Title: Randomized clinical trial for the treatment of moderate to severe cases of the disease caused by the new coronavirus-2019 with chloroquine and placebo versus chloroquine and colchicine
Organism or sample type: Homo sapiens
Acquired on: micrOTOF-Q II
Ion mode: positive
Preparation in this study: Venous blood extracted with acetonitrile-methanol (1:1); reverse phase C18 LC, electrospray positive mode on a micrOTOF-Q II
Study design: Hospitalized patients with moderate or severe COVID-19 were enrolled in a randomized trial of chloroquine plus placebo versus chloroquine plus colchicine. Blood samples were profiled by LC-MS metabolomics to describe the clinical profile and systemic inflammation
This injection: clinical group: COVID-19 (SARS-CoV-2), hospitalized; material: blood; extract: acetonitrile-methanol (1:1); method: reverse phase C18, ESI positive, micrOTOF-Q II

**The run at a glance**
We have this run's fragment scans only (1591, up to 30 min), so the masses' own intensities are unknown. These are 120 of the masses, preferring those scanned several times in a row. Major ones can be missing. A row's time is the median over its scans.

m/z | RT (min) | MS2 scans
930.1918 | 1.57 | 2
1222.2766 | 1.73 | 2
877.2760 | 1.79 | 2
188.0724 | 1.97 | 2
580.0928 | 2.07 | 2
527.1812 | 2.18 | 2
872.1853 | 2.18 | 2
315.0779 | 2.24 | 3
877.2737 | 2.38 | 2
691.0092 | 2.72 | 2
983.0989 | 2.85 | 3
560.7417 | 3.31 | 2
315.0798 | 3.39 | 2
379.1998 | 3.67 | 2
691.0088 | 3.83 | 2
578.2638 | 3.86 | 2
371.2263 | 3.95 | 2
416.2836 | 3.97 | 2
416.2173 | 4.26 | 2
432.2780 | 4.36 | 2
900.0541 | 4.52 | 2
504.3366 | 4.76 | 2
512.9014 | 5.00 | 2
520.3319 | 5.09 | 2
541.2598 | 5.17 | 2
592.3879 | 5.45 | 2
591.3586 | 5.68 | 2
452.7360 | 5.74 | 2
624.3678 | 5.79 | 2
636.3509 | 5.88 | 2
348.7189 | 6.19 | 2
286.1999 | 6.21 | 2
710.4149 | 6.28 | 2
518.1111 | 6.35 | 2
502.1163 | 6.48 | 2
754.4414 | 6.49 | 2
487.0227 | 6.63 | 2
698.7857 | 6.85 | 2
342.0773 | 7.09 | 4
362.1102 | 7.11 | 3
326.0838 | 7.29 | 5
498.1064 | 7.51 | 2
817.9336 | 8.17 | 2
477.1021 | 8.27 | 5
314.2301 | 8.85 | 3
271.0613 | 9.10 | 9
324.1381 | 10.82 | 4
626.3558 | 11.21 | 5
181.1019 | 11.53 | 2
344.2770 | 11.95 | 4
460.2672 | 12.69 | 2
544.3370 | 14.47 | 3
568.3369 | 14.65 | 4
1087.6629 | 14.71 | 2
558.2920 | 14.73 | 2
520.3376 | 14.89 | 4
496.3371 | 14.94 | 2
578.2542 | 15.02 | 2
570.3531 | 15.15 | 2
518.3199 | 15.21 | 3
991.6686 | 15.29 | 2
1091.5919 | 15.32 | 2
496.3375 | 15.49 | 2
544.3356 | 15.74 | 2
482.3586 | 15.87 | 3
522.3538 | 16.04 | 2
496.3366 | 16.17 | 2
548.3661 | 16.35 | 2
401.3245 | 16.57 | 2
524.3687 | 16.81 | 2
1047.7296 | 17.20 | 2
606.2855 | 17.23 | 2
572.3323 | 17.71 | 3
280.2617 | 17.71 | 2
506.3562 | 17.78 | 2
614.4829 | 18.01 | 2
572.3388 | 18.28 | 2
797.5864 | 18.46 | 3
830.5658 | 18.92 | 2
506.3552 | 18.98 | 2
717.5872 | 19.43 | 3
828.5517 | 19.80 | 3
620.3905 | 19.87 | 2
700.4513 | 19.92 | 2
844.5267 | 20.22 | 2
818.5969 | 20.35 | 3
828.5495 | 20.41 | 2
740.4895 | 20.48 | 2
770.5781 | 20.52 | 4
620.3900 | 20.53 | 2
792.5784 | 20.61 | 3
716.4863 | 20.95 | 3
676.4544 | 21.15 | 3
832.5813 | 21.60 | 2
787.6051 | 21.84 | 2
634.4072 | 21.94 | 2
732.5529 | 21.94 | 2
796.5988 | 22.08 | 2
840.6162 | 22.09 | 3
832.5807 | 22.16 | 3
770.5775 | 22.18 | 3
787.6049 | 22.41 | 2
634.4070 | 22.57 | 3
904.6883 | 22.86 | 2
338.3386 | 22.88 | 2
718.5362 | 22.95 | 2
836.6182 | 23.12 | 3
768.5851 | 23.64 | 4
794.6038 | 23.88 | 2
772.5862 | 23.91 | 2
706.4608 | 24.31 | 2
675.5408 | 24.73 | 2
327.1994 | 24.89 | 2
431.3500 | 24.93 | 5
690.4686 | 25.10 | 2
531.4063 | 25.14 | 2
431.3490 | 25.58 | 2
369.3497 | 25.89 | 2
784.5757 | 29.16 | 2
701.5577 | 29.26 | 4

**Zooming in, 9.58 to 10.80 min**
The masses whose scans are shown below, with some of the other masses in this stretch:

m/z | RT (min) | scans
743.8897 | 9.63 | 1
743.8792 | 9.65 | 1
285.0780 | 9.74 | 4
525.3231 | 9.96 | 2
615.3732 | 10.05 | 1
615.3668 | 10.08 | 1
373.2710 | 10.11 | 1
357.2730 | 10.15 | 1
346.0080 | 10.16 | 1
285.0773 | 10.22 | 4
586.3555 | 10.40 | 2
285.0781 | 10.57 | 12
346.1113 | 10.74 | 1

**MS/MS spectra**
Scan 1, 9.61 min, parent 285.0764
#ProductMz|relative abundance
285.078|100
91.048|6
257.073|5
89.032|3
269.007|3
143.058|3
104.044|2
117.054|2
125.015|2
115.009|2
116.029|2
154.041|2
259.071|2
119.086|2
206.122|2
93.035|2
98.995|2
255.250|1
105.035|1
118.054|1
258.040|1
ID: Best ion formula, uncertain: C16H14ClN2O+.

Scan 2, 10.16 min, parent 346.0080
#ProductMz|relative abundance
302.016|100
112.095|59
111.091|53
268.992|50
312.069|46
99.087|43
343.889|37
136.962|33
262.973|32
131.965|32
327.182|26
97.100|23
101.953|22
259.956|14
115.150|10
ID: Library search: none. No confident formula. Losses from the precursor: CO2 to 302.016. Low-mass fragments fit 97.100 C7H13+.

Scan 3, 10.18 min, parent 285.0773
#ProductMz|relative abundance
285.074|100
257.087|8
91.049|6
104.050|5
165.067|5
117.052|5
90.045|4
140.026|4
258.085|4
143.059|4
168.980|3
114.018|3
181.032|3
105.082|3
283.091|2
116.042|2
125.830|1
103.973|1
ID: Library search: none. No confident formula. Low-mass fragments fit 114.018 C4H4NO3+, 104.050 C7H6N+.

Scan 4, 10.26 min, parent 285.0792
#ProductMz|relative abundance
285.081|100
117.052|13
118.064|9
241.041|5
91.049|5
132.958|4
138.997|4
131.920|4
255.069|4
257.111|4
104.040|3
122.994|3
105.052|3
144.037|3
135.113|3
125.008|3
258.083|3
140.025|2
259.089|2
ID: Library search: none. Tentative formulas, best first: C8H14N4NaO6+, score 0.11. Losses from the precursor: CH2O to 255.069.

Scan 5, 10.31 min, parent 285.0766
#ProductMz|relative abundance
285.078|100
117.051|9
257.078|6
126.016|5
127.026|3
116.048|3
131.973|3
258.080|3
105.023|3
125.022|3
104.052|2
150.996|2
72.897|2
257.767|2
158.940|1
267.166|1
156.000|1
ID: Best ion formula, uncertain: C16H14ClN2O+. This scan alone may not settle the call.

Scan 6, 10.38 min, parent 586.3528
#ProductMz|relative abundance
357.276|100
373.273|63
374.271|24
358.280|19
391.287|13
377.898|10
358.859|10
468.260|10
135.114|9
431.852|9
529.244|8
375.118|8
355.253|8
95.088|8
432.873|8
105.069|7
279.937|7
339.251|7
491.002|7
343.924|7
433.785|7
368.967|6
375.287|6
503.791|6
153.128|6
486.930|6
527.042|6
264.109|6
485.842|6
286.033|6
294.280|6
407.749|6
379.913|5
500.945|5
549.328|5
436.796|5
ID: Best ion formula, uncertain: C30H52NO10+. This scan alone may not settle the call. Estimated probability 0.69.
Annotated peaks: 468.260 = C24H38NO8+; 375.287 = C24H39O3+; 374.271 = C23H36NO3+; 373.273 = C24H37O3+; 357.276 = C24H37O2+; 339.251 = C20H35O4+; 294.280 = C19H36NO+; 264.109 = C10H18NO7+; 153.128 = C10H17O+; 105.069 = C8H9+

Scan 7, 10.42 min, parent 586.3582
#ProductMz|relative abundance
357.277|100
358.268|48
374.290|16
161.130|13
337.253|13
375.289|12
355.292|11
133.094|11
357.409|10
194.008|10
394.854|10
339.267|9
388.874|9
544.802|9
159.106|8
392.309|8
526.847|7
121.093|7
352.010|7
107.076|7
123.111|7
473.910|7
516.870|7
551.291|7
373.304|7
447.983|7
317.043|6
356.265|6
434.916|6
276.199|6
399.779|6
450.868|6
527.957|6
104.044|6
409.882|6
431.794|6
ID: Best ion formula, uncertain: C30H52NO10+. Estimated probability 0.57.
Annotated peaks: 375.289 = C24H39O3+; 374.290 = C20H40NO5+; 357.277 = C24H37O2+
Ranked candidates for C30H48O10 [M+NH4]+: 0.15 deoxycholic acid 3-glucuronide, CC(CCC(=O)O)C1CCC2C3CCC4CC(OC5OC(C(=O)O)C(O)C(O)C5O)CCC4(C)C3CC(O)C12C; 0.13 CC(CCC(=O)O)C1CCC2C3C(O)CC4CC(OC5OC(C(=O)O)C(O)C(O)C5O)CCC4(C)C3CCC12C; 0.12 hyodeoxycholate 6-O-(beta-glucuronate), CC(CCC(=O)O)C1CCC2C3CC(OC4OC(C(=O)O)C(O)C(O)C4O)C4CC(O)CCC4(C)C3CCC12C; 0.09 deoxycholoyl-24-O-(beta-glucuronate), CC(CCC(=O)OC1OC(C(=O)O)C(O)C(O)C1O)C1CCC2C3CCC4CC(O)CCC4(C)C3CC(O)C12C; 0.51 something else

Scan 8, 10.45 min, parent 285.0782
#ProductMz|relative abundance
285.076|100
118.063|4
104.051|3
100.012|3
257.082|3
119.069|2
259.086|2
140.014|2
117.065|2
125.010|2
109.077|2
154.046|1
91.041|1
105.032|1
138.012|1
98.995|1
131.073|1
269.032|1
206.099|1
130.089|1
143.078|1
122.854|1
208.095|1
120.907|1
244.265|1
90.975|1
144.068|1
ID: Best ion formula, uncertain: C16H14ClN2O+. This scan alone may not settle the call.

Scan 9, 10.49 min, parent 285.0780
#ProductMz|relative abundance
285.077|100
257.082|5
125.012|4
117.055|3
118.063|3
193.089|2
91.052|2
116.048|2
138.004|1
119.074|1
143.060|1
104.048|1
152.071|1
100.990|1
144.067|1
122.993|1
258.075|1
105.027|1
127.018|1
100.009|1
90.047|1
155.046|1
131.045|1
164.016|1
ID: C16H14ClN2O+; most likely C16H13ClN2O as [M+H]+. No structure assigned. Estimated probability 0.71.
Annotated peaks: 285.077 = C16H14ClN2O+ precursor; 257.082 = C15H14ClN2+ loss of CO; 118.063 = C8H8N+; 116.048 = C8H6N+; 104.048 = C7H6N+; 100.990 = C3H2ClN2+; 91.052 = C7H7+

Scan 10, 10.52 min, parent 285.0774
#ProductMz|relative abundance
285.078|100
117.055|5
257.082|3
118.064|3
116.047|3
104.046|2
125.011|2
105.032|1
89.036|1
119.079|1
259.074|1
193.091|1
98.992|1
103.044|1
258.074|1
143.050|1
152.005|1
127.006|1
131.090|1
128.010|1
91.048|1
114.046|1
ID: Best ion formula, uncertain: C16H14ClN2O+.

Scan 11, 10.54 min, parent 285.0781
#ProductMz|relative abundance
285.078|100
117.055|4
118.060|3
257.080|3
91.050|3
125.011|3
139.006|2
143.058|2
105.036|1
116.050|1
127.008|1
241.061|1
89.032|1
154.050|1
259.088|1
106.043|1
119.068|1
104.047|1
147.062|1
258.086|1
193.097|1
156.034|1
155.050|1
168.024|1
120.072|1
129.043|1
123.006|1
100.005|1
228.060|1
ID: Best ion formula, uncertain: C16H14ClN2O+. This scan alone may not settle the call.

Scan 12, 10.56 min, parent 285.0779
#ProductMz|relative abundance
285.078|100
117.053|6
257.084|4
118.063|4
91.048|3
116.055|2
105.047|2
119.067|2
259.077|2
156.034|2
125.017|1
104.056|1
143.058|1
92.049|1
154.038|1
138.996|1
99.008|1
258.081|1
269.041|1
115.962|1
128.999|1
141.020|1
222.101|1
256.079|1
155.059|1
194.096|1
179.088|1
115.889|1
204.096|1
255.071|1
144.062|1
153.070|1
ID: Best ion formula, uncertain: C16H14ClN2O+. This scan alone may not settle the call.

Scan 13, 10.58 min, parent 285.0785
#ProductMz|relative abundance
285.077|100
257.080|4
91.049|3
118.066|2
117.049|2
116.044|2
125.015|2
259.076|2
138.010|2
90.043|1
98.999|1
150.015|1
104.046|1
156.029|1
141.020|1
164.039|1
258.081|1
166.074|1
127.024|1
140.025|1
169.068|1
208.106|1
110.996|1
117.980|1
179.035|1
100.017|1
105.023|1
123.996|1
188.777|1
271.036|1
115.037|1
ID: Best ion formula, uncertain: C16H14ClN2O+. This scan alone may not settle the call.

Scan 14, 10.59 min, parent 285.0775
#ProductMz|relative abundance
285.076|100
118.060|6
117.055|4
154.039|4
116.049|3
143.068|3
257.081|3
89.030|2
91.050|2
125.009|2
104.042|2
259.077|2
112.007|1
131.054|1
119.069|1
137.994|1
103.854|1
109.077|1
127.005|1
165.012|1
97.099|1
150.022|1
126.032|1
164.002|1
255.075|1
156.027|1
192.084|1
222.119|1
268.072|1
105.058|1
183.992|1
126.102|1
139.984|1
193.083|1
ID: Best ion formula, uncertain: C16H14ClN2O+.

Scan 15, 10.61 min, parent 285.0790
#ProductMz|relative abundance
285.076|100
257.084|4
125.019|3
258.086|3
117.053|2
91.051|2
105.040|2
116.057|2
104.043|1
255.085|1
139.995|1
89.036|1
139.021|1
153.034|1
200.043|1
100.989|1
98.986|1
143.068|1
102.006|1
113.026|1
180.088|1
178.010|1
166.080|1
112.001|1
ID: Best ion formula, uncertain: C16H14ClN2O+. This scan alone may not settle the call.

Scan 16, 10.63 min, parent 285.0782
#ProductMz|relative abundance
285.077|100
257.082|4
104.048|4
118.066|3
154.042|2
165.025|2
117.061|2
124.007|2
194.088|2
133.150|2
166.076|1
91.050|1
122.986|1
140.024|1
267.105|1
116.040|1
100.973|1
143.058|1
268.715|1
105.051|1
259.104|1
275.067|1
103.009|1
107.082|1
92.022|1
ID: Best ion formula, uncertain: C16H14ClN2O+.

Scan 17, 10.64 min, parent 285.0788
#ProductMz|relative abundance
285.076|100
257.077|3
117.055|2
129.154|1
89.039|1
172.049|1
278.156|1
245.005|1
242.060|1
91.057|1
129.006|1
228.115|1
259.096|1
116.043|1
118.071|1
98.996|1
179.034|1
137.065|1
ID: Best ion formula, uncertain: C16H14ClN2O+. This scan alone may not settle the call.

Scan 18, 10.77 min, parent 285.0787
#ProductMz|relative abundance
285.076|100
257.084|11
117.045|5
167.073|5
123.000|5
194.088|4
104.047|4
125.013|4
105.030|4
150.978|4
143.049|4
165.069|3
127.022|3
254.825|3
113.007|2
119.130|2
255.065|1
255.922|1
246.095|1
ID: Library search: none. No confident formula. Losses from the precursor: CO to 257.084.

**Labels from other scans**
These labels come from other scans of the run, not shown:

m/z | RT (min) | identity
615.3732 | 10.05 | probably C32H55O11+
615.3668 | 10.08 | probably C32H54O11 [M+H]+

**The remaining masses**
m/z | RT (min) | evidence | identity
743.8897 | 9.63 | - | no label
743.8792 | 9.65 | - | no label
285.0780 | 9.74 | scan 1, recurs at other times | tentatively C16H14ClN2O+ (perhaps background, or a peak's tail)
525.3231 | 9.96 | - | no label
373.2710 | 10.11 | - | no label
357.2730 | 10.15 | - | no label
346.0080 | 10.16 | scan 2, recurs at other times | no label (perhaps background, or a peak's tail)
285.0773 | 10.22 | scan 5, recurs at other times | tentatively C16H14ClN2O+ (perhaps background, or a peak's tail)
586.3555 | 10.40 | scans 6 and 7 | tentatively C30H52NO10+
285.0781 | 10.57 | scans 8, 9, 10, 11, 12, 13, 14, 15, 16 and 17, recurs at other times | probably C16H13ClN2O [M+H]+ (perhaps background, or a peak's tail)
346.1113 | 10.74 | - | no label